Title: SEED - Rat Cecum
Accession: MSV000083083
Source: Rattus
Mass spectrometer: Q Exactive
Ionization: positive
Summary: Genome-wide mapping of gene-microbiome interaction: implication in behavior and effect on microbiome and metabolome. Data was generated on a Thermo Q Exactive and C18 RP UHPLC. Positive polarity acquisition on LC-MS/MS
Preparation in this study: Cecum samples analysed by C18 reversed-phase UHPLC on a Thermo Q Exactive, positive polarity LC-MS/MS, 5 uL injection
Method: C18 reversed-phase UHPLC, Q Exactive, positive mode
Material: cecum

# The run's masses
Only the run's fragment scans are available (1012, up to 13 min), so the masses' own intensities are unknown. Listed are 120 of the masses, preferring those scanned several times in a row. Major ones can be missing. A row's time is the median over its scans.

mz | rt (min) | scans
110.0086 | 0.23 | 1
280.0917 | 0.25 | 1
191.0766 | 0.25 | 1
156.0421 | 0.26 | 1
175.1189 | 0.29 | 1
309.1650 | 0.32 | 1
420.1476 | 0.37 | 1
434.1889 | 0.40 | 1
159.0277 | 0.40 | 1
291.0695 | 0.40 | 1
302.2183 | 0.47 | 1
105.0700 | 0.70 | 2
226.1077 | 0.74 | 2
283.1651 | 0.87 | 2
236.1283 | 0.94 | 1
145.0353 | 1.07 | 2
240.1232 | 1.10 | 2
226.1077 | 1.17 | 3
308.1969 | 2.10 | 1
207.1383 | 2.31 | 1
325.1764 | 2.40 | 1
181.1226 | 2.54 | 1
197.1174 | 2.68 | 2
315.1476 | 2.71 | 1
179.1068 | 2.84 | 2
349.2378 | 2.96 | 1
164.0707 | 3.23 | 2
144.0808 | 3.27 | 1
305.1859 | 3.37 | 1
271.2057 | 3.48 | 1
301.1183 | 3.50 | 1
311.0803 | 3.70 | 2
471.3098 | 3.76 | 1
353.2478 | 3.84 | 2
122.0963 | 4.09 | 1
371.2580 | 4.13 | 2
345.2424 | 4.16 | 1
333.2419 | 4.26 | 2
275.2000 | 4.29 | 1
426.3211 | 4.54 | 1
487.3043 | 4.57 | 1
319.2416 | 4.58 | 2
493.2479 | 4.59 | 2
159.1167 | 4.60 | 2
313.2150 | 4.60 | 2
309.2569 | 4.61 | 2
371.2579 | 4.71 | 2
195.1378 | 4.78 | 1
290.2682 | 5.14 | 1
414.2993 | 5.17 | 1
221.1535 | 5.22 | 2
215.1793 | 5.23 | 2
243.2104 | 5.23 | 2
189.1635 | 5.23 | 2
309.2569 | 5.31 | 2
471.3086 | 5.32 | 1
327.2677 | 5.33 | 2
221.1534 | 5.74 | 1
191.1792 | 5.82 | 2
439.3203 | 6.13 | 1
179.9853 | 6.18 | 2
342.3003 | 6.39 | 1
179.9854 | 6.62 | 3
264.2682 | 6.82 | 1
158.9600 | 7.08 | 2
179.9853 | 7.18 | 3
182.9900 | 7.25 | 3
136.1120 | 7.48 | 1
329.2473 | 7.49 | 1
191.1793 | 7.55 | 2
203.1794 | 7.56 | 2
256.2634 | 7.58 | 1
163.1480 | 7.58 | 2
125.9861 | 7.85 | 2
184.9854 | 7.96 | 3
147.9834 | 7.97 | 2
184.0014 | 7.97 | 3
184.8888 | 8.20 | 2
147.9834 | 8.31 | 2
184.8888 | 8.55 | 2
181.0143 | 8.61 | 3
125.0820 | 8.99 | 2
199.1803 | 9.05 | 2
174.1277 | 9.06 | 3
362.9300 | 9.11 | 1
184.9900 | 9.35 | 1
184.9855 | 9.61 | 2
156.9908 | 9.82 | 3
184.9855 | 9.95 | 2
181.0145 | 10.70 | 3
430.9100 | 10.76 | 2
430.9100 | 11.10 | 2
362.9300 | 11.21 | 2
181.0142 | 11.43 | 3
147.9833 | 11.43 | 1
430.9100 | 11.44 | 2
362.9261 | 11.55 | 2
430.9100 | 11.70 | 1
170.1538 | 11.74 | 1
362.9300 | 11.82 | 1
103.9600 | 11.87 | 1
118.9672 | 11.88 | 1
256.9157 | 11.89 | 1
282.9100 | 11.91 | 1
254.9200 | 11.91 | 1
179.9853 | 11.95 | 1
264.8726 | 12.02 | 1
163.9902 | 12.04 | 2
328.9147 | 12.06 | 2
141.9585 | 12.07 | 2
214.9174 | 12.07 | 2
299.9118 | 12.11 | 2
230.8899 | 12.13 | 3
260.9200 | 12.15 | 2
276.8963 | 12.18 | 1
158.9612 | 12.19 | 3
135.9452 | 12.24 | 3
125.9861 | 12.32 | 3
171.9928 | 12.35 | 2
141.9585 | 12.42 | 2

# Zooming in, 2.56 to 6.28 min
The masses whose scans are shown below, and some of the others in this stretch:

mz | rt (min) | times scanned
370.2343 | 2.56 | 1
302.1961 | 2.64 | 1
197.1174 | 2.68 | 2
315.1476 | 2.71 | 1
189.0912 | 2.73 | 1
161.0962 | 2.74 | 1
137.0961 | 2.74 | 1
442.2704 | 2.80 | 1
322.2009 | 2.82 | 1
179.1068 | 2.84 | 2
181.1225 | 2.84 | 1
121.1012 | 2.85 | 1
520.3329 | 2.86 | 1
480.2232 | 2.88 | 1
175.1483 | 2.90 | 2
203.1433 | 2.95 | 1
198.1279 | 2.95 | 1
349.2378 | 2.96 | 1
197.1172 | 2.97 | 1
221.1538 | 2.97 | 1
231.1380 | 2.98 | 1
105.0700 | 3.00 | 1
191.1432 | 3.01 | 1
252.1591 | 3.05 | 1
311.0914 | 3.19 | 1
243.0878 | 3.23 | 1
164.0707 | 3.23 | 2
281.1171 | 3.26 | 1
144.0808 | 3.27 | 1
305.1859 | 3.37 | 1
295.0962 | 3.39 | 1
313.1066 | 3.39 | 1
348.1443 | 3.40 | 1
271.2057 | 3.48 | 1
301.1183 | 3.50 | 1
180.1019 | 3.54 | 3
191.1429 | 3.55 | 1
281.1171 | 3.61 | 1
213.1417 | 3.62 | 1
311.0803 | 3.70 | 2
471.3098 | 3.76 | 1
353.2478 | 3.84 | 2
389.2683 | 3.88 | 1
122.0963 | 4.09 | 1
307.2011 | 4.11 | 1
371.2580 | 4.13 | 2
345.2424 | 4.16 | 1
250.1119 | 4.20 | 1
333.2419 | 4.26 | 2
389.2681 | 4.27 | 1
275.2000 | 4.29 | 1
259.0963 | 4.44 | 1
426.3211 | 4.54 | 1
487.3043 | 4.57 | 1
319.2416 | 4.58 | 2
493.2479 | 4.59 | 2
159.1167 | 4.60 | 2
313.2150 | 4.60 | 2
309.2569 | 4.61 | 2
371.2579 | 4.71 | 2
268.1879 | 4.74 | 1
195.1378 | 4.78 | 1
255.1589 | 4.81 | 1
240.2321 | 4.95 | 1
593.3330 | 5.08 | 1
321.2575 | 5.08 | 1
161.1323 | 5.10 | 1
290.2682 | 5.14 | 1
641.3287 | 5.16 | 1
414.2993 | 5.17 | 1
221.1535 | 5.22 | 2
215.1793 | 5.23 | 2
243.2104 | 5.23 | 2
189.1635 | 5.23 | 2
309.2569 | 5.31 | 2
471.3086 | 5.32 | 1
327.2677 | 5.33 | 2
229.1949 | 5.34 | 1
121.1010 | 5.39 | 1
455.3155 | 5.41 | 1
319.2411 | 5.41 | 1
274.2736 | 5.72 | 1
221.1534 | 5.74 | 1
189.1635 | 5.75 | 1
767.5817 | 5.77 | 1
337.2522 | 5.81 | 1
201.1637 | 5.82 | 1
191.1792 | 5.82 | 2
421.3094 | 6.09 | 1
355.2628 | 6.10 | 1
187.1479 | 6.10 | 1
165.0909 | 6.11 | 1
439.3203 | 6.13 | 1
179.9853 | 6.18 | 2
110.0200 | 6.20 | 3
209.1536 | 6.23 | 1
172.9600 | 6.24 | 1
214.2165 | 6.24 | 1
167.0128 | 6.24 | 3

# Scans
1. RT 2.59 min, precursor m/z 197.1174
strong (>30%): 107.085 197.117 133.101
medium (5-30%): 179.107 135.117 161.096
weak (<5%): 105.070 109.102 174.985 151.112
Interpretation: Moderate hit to Loliolide, CC1(C)CC(O)CC2(C)OC(=O)C=C12; C11H16O3 as [M+H]+. The formula is firmer than the structure.
Assigned peaks:
  105.070 C8H9+ (C3H8O3 lost)
  107.085 C8H11+ (C3H6O3 lost)
  109.102 C8H13+ (C3H4O3 lost)
  133.101 C10H13+ (CH2O2 + H2O lost)
  135.117 C10H15+ (CH2O3 lost)
  151.112 C10H15O+ (CH2O2 lost)
  161.096 C11H13O+ (2 H2O lost)
  179.107 C11H15O2+ (H2O lost)
  197.117 C11H17O3+ (precursor)

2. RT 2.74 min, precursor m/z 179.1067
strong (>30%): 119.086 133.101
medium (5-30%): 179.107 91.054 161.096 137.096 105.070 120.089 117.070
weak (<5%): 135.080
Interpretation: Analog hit: 3-hydroxy-4,6-nonadienoic acid | CCC=CC=CC(O)CC(=O)O | [M+H-H2O]+ | delta +26.0157 | +C2H2. Ion formula C11H15O2+. Most simply C2H2 more (two carbons and a double bond), position undetermined. Treat the relationship as a lead only.
Assigned peaks:
  91.054 C7H7+ (C4H8O2 lost)
  105.070 C8H9+ (C3H6O2 lost)
  117.070 C9H9+ (C2H6O2 lost)
  119.086 C9H11+ (C2H4O2 lost)
  133.101 C10H13+ (CH2O2 lost)
  135.080 C9H11O+ (C2H4O lost)
  137.096 C9H13O+ (C2H2O lost)
  161.096 C11H13O+ (H2O lost)
  179.107 C11H15O2+ (precursor)

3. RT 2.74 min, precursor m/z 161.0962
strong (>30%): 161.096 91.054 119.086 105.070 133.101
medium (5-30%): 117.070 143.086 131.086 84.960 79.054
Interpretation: Appears at about the same time as scan 1, and together they fit one molecule, C11H16O3, as [M+H]+ there and [M+H-2H2O]+ here. The ion is then C11H13O+.
Assigned peaks:
  79.054 C6H7+ (C5H6O lost)
  91.054 C7H7+ (C4H6O lost)
  105.070 C8H9+ (C3H4O lost)
  117.070 C9H9+ (C2H4O lost)
  119.086 C9H11+ (C2H2O lost)
  131.086 C10H11+ (CH2O lost)
  133.101 C10H13+ (CO lost)
  143.086 C11H11+ (H2O lost)
  161.096 C11H13O+ (precursor)

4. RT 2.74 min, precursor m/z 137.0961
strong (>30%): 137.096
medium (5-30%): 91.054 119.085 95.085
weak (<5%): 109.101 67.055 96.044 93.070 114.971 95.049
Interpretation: Ion formula C9H13O+; adduct and structure open. (p = 1.00).
Assigned peaks:
  67.055 C5H7+ (C4H6O lost)
  91.054 C7H7+ (C2H6O lost)
  93.070 C7H9+ (C2H4O lost)
  95.049 C6H7O+ (C3H6 lost)
  95.085 C7H11+ (C2H2O lost)
  109.101 C8H13+ (CO lost)
  119.085 C9H11+ (H2O lost)
  137.096 C9H13O+ (precursor)

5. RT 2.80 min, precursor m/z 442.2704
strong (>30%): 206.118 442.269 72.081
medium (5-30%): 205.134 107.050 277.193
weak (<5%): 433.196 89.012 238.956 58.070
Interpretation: Likely formula C25H35N3O4 ([M+H]+, ion C25H36N3O4+). (p = 0.93). Likely class: Phenols.
Candidates for C25H35N3O4 [M+H]+, with the chance of each:
  NCCCCN(CCCNC(=O)CCc1ccc(O)cc1)C(=O)CCc1ccc(O)cc1 (in silico), p=0.17
  O=C(CCc1ccc(O)cc1)NCCCCNCCCNC(=O)CCc1ccc(O)cc1 (in silico), p=0.03
  other, p=0.80
Assigned peaks:
  72.081 C4H10N+
  107.050 C7H7O+
  205.134 C12H17N2O+
  206.118 C12H16NO2+
  442.269 C25H36N3O4+ (precursor)

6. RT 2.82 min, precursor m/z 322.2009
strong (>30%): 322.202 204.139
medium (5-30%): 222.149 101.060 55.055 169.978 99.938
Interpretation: Ion formula C18H28NO4+; adduct and structure open. (p = 1.00).
Assigned peaks:
  55.055 C4H7+
  101.060 C5H9O2+
  204.139 C13H18NO+ (C5H10O3 lost)
  222.149 C13H20NO2+ (C5H8O2 lost)
  322.202 C18H28NO4+ (precursor)

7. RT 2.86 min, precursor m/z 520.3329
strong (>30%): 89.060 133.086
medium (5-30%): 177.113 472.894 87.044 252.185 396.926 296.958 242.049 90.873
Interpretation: C22H46O12, seen as [M+NH4]+; assigned to undecaethylene glycol, OCCOCCOCCOCCOCCOCCOCCOCCOCCOCCOCCO. (p = 0.93).
Candidates for C22H46O12 [M+NH4]+, with the chance of each:
  undecaethylene glycol, OCCOCCOCCOCCOCCOCCOCCOCCOCCOCCOCCO, p=0.93
  other, p=0.07
Assigned peaks:
  87.044 C4H7O2+
  89.060 C4H9O2+ from *CCOCCO
  133.086 C6H13O3+ from *CCOCCOCCO

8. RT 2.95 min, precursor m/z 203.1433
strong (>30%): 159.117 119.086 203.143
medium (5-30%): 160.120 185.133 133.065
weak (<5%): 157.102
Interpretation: Ion formula C14H19O+; adduct and structure open. Possibly formed in the source. (p = 0.99).
Assigned peaks:
  119.086 C9H11+ (C5H8O lost)
  133.065 C9H9O+ (C5H10 lost)
  157.102 C12H13+ (C2H6O lost)
  159.117 C12H15+ (C2H4O lost)
  185.133 C14H17+ (H2O lost)
  203.143 C14H19O+ (precursor)

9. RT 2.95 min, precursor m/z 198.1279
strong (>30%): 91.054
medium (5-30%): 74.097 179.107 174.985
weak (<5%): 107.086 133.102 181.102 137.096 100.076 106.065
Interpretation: Ion formula C14H16N+; adduct and structure open. (p = 1.00).
Assigned peaks:
  91.054 C7H7+ (C7H9N lost)

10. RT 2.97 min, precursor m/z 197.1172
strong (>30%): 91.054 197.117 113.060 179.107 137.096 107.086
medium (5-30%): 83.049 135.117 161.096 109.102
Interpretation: Ion formula C11H17O3+; adduct and structure open. (p = 0.99).
Assigned peaks:
  83.049 C5H7O+ (C6H10O2 lost)
  91.054 C7H7+ (C4H10O3 lost)
  107.086 C8H11+ (C3H6O3 lost)
  109.102 C8H13+ (C3H4O3 lost)
  113.060 C6H9O2+ (C5H8O lost)
  135.117 C10H15+ (CH2O3 lost)
  137.096 C9H13O+ (C2H4O2 lost)
  161.096 C11H13O+ (2 H2O lost)
  179.107 C11H15O2+ (H2O lost)
  197.117 C11H17O3+ (precursor)

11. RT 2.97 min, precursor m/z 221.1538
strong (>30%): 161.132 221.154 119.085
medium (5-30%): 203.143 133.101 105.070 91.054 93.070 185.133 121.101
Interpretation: Likely formula C14H20O2 ([M+H]+, ion C14H21O2+). (p = 0.82).
Assigned peaks:
  91.054 C7H7+ (C7H14O2 lost)
  93.070 C7H9+ (C7H12O2 lost)
  105.070 C8H9+ (C6H12O2 lost)
  119.085 C9H11+ (C5H10O2 lost)
  121.101 C9H13+ (C5H8O2 lost)
  133.101 C10H13+ (C4H8O2 lost)
  161.132 C12H17+ (C2H4O2 lost)
  185.133 C14H17+ (2 H2O lost)
  203.143 C14H19O+ (H2O lost)
  221.154 C14H21O2+ (precursor)

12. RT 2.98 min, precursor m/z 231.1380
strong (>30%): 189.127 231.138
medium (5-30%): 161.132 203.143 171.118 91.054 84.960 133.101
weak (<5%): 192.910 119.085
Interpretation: Ion formula C15H19O2+; adduct and structure open. (p = 1.00).
Assigned peaks:
  91.054 C7H7+ (C8H12O2 lost)
  119.085 C9H11+ (C6H8O2 lost)
  133.101 C10H13+ (C5H6O2 lost)
  161.132 C12H17+ (C3H2O2 lost)
  171.118 C13H15+ (C2H4O2 lost)
  189.127 C13H17O+ (C2H2O lost)
  203.143 C14H19O+ (CO lost)
  231.138 C15H19O2+ (precursor)

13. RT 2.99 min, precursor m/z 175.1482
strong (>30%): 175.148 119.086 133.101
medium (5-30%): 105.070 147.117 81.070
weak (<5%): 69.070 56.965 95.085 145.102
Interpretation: Ion formula C13H19+; adduct and structure open. (p = 1.00).
Candidates for C13H20O [M+H-H2O]+, with the chance of each:
  2,5,5-trimethyl-1,3,6,7-tetrahydronaphthalen-2-ol, CC1(O)CC=C2C(=CCCC2(C)C)C1, p=0.12
  CC1=CC2=CC(O)CC(C)(C)C2CC1 (in silico), p=0.03
  other, p=0.85
Assigned peaks:
  69.070 C5H9+ (C8H10 lost)
  81.070 C6H9+ (C7H10 lost)
  95.085 C7H11+ (C6H8 lost)
  105.070 C8H9+ (C5H10 lost)
  119.086 C9H11+ (C4H8 lost)
  133.101 C10H13+ (C3H6 lost)
  145.102 C11H13+ (C2H6 lost)
  147.117 C11H15+ (C2H4 lost)
  175.148 C13H19+ (precursor)

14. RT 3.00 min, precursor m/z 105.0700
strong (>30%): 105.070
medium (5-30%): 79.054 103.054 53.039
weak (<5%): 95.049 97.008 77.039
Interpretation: Ion formula C8H9+; adduct and structure open. (p = 1.00).
Assigned peaks:
  53.039 C4H5+ (C4H4 lost)
  79.054 C6H7+ (C2H2 lost)
  105.070 C8H9+ (precursor)

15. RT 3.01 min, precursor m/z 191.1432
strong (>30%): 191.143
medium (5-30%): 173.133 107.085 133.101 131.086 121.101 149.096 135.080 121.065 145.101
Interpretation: Ion formula C13H19O+; adduct and structure open. (p = 1.00).
Assigned peaks:
  107.085 C8H11+ (C5H8O lost)
  121.065 C8H9O+ (C5H10 lost)
  121.101 C9H13+ (C4H6O lost)
  131.086 C10H11+ (C3H8O lost)
  133.101 C10H13+ (C3H6O lost)
  135.080 C9H11O+ (C4H8 lost)
  145.101 C11H13+ (C2H6O lost)
  149.096 C10H13O+ (C3H6 lost)
  173.133 C13H17+ (H2O lost)
  191.143 C13H19O+ (precursor)

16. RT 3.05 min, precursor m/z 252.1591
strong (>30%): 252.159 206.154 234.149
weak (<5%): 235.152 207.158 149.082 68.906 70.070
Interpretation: Likely formula C14H21NO3 ([M+H]+, ion C14H22NO3+). (p = 0.93).
Candidates for C14H21NO3 [M+H]+, with the chance of each:
  CC(C)CC(NCCc1ccc(O)cc1)C(=O)O, p=0.10
  8-(5-hydroxy-6-methyl-2-pyridinyl)octanoic acid, Cc1nc(CCCCCCCC(=O)O)ccc1O, p=0.06
  2-[(2-hydroxy-2-phenylethyl)amino]-4-methylpentanoic acid, CC(C)CC(NCC(O)c1ccccc1)C(=O)O, p=0.05
  other, p=0.79
Assigned peaks:
  206.154 C13H20NO+ (CH2O2 lost)
  234.149 C14H20NO2+ (H2O lost)
  252.159 C14H22NO3+ (precursor)

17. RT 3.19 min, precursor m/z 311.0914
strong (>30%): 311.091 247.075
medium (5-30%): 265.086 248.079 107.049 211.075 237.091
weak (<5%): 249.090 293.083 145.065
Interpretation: Likely formula C18H14O5 ([M+H]+, ion C18H15O5+). (p = 0.97).
Assigned peaks:
  107.049 C7H7O+
  145.065 C10H9O+ (C8H6O4 lost)
  211.075 C14H11O2+ (C4H4O3 lost)
  237.091 C16H13O2+ (C2H2O3 lost)
  247.075 C17H11O2+ (CH2O2 + H2O lost)
  249.090 C17H13O2+ (CH2O3 lost)
  265.086 C17H13O3+ (CH2O2 lost)
  311.091 C18H15O5+ (precursor)

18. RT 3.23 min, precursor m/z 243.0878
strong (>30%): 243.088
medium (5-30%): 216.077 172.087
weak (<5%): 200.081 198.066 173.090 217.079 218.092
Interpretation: [M+H]+ of lumichrome (C12H10N4O2); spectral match. Cc1cc2nc3[nH]c(=O)[nH]c(=O)c3nc2cc1C Isomers are not excluded.
Assigned peaks:
  172.087 C10H10N3+ (C2HNO2 lost)
  198.066 C11H8N3O+ (CH3NO lost)
  200.081 C11H10N3O+ (HNCO lost)
  216.077 C11H10N3O2+ (HCN lost)
  243.088 C12H11N4O2+ (precursor)

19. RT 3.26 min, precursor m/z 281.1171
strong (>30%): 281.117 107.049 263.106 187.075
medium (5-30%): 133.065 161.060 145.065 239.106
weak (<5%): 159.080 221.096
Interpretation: Ion formula C18H17O3+; adduct and structure open. (p = 1.00).
Assigned peaks:
  107.049 C7H7O+ (C11H10O2 lost)
  133.065 C9H9O+ (C9H8O2 lost)
  145.065 C10H9O+ (C8H8O2 lost)
  159.080 C11H11O+ (C7H6O2 lost)
  161.060 C10H9O2+ (C8H8O lost)
  187.075 C12H11O2+ (C6H6O lost)
  221.096 C16H13O+ (C2H4O2 lost)
  239.106 C16H15O2+ (C2H2O lost)
  263.106 C18H15O2+ (H2O lost)
  281.117 C18H17O3+ (precursor)

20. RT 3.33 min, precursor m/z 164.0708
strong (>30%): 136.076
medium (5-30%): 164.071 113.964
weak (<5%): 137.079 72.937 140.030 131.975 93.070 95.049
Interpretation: Ion formula C9H10NO2+; adduct and structure open. (p = 0.98).
Candidates for C9H11NO3 [M+H-H2O]+, with the chance of each:
  Tyrosine, NC(Cc1ccc(O)cc1)C(=O)O, p=0.15
  2-(2-imino-6-oxocyclohexylidene)propanoic acid, CC(C(=O)O)=C1C(=N)CCCC1=O, p=0.05
  CC(=O)c1c(CO)cnc(C)c1O, p=0.04
  3-Hydroxyphenylalanine, NC(Cc1cccc(O)c1)C(=O)O, p=0.03
  other, p=0.73
Assigned peaks:
  136.076 C8H10NO+ (CO lost)
  164.071 C9H10NO2+ (precursor)

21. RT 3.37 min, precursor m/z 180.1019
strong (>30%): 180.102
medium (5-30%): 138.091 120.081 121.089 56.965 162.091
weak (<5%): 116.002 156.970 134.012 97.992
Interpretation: Ion formula C10H14NO2+; adduct and structure open. (p = 0.99).
Assigned peaks:
  120.081 C8H10N+ (C2H4O2 lost)
  121.089 C8H11N+•
  138.091 C8H12NO+ (C2H2O lost)
  162.091 C10H12NO+ (H2O lost)
  180.102 C10H14NO2+ (precursor)

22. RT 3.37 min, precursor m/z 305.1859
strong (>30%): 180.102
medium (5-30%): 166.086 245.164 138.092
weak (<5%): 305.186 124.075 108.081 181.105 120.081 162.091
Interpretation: Ion formula C17H25N2O3+; adduct and structure open. (p = 0.98).
Assigned peaks:
  124.075 C7H10NO+ (C10H15NO2 lost)
  138.092 C8H12NO+ (C9H13NO2 lost)
  166.086 C9H12NO2+ (C8H13NO lost)
  180.102 C10H14NO2+ (C7H11NO lost)
  245.164 C15H21N2O+ (C2H4O2 lost)
  305.186 C17H25N2O3+ (precursor)

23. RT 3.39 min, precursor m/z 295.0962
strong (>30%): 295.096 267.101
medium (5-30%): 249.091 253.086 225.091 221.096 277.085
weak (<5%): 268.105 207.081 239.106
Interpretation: Ion formula C18H15O4+; adduct and structure open. (p = 1.00).
Assigned peaks:
  207.081 C15H11O+ (C3H4O3 lost)
  221.096 C16H13O+ (C2H2O3 lost)
  225.091 C15H13O2+ (C3H2O2 lost)
  239.106 C16H15O2+ (C2O2 lost)
  249.091 C17H13O2+ (CH2O2 lost)
  253.086 C16H13O3+ (C2H2O lost)
  267.101 C17H15O3+ (CO lost)
  277.085 C18H13O3+ (H2O lost)
  295.096 C18H15O4+ (precursor)

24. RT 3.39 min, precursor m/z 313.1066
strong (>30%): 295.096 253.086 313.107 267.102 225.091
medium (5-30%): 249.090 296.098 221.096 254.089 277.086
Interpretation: Likely formula C18H16O5 ([M+H]+, ion C18H17O5+). (p = 0.90).
Assigned peaks:
  221.096 C16H13O+ (C2H4O4 lost)
  225.091 C15H13O2+ (C3H4O3 lost)
  249.090 C17H13O2+ (CH2O2 + H2O lost)
  253.086 C16H13O3+ (C2H4O2 lost)
  267.102 C17H15O3+ (CH2O2 lost)
  277.086 C18H13O3+ (2 H2O lost)
  295.096 C18H15O4+ (H2O lost)
  313.107 C18H17O5+ (precursor)

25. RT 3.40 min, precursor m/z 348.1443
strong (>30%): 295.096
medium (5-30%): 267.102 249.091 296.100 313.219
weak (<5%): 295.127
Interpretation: Likely formula C18H18O6 ([M+NH4]+, ion C18H22NO6+). (p = 0.97).
Assigned peaks:
  249.091 C17H13O2+
  267.102 C17H15O3+
  295.096 C18H15O4+ (2 H2O + NH3 lost)

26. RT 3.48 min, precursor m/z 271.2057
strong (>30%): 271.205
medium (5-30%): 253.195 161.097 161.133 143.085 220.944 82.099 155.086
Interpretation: Ion formula C19H27O+; adduct and structure open. (p = 0.96).
Candidates for C19H26O [M+H]+, with the chance of each:
  CC12CCCC1C1CC=C3C=C(CO)C=CC3C1CC2, p=0.08
  2-cyclohexyl-6,6-dimethyl-4-phenyl-2,3-dihydropyran, CC1(C)C=C(c2ccccc2)CC(C2CCCCC2)O1, p=0.04
  Androsta-3,5-dien-17-one, CC12CCC3C(CC=C4C=CCCC43C)C1CCC2=O, p=0.03
  other, p=0.85
Assigned peaks:
  143.085 C11H11+ (C8H16O lost)
  155.086 C12H11+ (C7H16O lost)
  161.097 C11H13O+ (C8H14 lost)
  161.133 C12H17+ (C7H10O lost)
  253.195 C19H25+ (H2O lost)
  271.205 C19H27O+ (precursor)

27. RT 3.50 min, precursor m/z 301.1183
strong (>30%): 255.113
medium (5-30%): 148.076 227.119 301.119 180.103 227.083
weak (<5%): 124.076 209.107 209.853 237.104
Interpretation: Likely formula C16H16N2O4 ([M+H]+, ion C16H17N2O4+). (p = 0.86).
Assigned peaks:
  124.076 C7H10NO+ (C9H7NO3 lost)
  148.076 C9H10NO+ (C7H7NO3 lost)
  209.107 C14H13N2+ (C2H4O4 lost)
  227.119 C14H15N2O+ (C2H2O3 lost)
  255.113 C15H15N2O2+ (CH2O2 lost)
  301.119 C16H17N2O4+ (precursor)

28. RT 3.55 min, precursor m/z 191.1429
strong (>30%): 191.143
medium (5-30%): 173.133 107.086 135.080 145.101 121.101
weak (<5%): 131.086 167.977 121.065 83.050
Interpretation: Ion formula C13H19O+; adduct and structure open. (p = 1.00).
Assigned peaks:
  83.050 C5H7O+ (C8H12 lost)
  107.086 C8H11+ (C5H8O lost)
  121.065 C8H9O+ (C5H10 lost)
  121.101 C9H13+ (C4H6O lost)
  131.086 C10H11+ (C3H8O lost)
  135.080 C9H11O+ (C4H8 lost)
  145.101 C11H13+ (C2H6O lost)
  173.133 C13H17+ (H2O lost)
  191.143 C13H19O+ (precursor)

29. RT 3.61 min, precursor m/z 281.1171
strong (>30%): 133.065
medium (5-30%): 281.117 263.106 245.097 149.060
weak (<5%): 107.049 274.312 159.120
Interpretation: Ion formula C18H17O3+; adduct and structure open. (p = 0.98). Likely class: Furanoid lignans.
Assigned peaks:
  133.065 C9H9O+ (C9H8O2 lost)
  149.060 C9H9O2+ (C9H8O lost)
  245.097 C18H13O+ (2 H2O lost)
  263.106 C18H15O2+ (H2O lost)
  281.117 C18H17O3+ (precursor)

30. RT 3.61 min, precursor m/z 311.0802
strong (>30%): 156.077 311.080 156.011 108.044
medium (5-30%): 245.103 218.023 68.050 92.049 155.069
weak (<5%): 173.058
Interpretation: Putatively Sulfadimethoxine (C12H14N4O4S, [M+H]+): COc1cc(NS(=O)(=O)c2ccc(N)cc2)nc(OC)n1 Could also be Sulfadoxine (COc1ncnc(NS(=O)(=O)c2ccc(N)cc2)c1OC).
Assigned peaks:
  92.049 C6H6N+
  108.044 C6H6NO+
  156.011 C6H6NO2S+ (C6H9N3O2 lost)
  156.077 C6H10N3O2+ (C6H5NO2S lost)
  218.023 C6H8N3O4S+ (C6H7N lost)
  245.103 C12H13N4O2+ (H2O2S lost)
  311.080 C12H15N4O4S+ (precursor)

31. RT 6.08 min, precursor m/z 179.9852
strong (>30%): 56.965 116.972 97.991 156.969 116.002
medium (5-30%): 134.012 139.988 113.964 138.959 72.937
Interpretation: Likely inorganic or metal-containing ion. (p = 0.80)

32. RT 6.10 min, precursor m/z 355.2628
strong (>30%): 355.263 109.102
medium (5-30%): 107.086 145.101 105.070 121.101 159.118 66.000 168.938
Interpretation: Best ion formula, uncertain: C24H35O2+. (p = 0.89).
Assigned peaks:
  105.070 C8H9+
  107.086 C8H11+
  109.102 C8H13+
  121.101 C9H13+
  145.101 C11H13+
  355.263 C24H35O2+ (precursor)

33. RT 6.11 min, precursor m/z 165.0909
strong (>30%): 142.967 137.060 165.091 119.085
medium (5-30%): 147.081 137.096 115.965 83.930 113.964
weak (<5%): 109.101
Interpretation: Likely formula C10H12O2 ([M+H]+, ion C10H13O2+). (p = 0.80).
Candidates for C10H12O2 [M+H]+, with the chance of each:
  Thymoquinone, CC1=CC(=O)C(C(C)C)=CC1=O, p=0.26
  3-methyl-6-propan-2-ylcyclohexa-3,5-diene-1,2-dione, CC1=CC=C(C(C)C)C(=O)C1=O, p=0.09
  2-methyl-6-propan-2-ylcyclohexa-2,5-diene-1,4-dione, CC1=CC(=O)C=C(C(C)C)C1=O, p=0.07
  2-ethylidene-4-propan-2-ylcyclopent-4-ene-1,3-dione, CC=C1C(=O)C=C(C(C)C)C1=O, p=0.05
  2,6-dimethyl-2,3-dihydro-1-benzofuran-4-ol, Cc1cc(O)c2c(c1)OC(C)C2, p=0.04
  other, p=0.49
Assigned peaks:
  109.101 C8H13+ (C2O2 lost)
  119.085 C9H11+ (CH2O2 lost)
  137.060 C8H9O2+ (C2H4 lost)
  137.096 C9H13O+ (CO lost)
  147.081 C10H11O+ (H2O lost)
  165.091 C10H13O2+ (precursor)

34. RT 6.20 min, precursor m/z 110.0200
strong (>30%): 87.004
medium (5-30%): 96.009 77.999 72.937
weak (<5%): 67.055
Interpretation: Likely inorganic or metal-containing ion. A better scan would help confirm this. (p = 0.90)

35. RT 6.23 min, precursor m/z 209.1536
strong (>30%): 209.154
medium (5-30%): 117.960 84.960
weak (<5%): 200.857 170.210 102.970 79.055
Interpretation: Likely formula C13H20O2 ([M+H]+, ion C13H21O2+).

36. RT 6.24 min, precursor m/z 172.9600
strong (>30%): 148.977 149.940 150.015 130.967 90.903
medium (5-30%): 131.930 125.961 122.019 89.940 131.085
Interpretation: Likely inorganic or metal-containing ion. (p = 0.80)

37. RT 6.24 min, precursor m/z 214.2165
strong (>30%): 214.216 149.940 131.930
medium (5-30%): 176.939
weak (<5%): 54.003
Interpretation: Likely inorganic or metal-containing ion. A better scan would help confirm this. (p = 0.78)

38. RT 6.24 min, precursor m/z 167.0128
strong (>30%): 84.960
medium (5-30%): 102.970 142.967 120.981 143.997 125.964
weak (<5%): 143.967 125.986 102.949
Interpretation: Likely inorganic or metal-containing ion. (p = 0.80)

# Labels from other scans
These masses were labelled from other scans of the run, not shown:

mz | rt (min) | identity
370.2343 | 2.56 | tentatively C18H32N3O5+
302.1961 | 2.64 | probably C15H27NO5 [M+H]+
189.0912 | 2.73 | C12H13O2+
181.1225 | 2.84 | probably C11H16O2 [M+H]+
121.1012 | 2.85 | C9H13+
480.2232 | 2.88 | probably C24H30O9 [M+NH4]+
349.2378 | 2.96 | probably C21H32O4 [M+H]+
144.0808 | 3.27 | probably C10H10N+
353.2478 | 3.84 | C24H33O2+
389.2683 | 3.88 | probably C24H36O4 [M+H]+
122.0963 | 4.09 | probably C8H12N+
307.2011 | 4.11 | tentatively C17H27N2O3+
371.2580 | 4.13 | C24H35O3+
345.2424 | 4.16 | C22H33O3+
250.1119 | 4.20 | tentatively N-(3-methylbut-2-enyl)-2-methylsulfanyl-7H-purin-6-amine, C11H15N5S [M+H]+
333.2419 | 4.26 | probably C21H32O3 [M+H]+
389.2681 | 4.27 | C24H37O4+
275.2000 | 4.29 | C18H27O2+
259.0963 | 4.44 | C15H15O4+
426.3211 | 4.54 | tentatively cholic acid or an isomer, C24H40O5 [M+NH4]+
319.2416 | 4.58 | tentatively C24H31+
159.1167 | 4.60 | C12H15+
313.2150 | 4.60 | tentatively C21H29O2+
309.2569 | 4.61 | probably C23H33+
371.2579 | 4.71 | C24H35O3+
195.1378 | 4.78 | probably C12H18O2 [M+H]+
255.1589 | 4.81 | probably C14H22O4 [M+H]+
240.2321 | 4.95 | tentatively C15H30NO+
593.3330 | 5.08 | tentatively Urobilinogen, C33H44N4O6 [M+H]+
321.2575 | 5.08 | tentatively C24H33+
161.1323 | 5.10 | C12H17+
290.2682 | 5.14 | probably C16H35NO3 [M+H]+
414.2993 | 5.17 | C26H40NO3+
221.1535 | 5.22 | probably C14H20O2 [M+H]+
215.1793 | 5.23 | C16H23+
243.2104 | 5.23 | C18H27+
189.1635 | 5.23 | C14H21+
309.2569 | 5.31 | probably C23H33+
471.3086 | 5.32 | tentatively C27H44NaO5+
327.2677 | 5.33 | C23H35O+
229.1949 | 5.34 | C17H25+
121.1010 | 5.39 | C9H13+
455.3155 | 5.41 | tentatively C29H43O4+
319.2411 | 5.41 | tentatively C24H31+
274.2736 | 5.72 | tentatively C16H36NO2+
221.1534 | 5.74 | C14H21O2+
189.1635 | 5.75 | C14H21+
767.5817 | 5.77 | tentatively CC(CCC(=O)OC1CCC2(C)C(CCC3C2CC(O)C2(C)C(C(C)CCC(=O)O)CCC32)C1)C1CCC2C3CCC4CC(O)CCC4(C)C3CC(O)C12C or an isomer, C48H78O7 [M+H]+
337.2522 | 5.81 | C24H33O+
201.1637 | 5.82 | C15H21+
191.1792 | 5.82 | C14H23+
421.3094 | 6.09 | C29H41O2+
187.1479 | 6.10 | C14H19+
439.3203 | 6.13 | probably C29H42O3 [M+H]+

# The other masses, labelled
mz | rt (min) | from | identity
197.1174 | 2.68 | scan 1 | tentatively Loliolide or an isomer, C11H16O3 [M+H]+
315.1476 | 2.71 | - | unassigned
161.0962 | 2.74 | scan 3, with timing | probably [M+H-2H2O]+ of the molecule that gives 197.1174 (tentatively Loliolide or an isomer)
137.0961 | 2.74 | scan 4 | C9H13O+
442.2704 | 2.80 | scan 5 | probably C25H35N3O4 [M+H]+
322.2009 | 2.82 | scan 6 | C18H28NO4+
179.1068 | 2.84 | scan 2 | C11H15O2+
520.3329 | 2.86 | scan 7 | undecaethylene glycol, C22H46O12 [M+NH4]+, usually a lab contaminant
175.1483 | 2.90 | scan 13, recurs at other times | C13H19+ (perhaps background, or a peak's tail)
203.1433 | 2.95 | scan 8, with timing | probably [M+H-H2O]+ of the molecule that gives 221.1538 (C14H20O2)
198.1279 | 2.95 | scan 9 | C14H16N+
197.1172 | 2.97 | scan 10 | C11H17O3+
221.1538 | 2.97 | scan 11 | probably C14H20O2 [M+H]+
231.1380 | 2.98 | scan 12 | C15H19O2+
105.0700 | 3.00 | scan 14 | C8H9+
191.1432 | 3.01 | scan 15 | C13H19O+
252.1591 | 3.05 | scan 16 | probably C14H21NO3 [M+H]+
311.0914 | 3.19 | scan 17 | probably C18H14O5 [M+H]+
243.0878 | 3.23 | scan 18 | putatively lumichrome, C12H10N4O2 [M+H]+
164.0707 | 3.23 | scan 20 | C9H10NO2+
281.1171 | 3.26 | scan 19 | C18H17O3+
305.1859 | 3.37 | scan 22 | C17H25N2O3+
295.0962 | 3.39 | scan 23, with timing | probably [M+H-H2O]+ of the molecule that gives 313.1066 (C18H16O5)
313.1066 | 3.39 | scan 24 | probably C18H16O5 [M+H]+
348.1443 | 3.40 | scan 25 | probably C18H18O6 [M+NH4]+
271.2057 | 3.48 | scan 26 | C19H27O+
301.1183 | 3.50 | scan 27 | probably C16H16N2O4 [M+H]+
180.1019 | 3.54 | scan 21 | C10H14NO2+
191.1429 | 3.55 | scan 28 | C13H19O+
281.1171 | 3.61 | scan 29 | C18H17O3+
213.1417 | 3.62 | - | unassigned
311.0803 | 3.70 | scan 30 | putatively Sulfadimethoxine or an isomer, C12H14N4O4S [M+H]+, often an added standard
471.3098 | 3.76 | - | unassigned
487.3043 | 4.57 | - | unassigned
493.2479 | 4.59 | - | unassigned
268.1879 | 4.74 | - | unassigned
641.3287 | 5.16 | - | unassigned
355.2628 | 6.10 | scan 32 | tentatively C24H35O2+
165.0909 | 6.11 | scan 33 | probably C10H12O2 [M+H]+
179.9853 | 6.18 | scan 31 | probably an inorganic or metal-containing ion
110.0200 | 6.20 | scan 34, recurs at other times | probably an inorganic or metal-containing ion (perhaps background, or a peak's tail)
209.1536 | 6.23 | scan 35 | probably C13H20O2 [M+H]+
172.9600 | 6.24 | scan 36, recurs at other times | probably an inorganic or metal-containing ion (perhaps background, or a peak's tail)
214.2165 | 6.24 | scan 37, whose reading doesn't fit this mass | unassigned
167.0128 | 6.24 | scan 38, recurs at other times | probably an inorganic or metal-containing ion (perhaps background, or a peak's tail)

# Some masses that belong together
- At 2.68 min, 2 masses probably come from one molecule, tentatively Loliolide or an isomer (C11H16O3): 197.1174 [M+H]+ and 161.0962 [M+H-2H2O]+.
- At 2.97 min, 2 masses probably come from one molecule, C14H20O2: 221.1538 [M+H]+ and 203.1433 [M+H-H2O]+.
- At 3.39 min, 2 masses probably come from one molecule, C18H16O5: 313.1066 [M+H]+ and 295.0962 [M+H-H2O]+.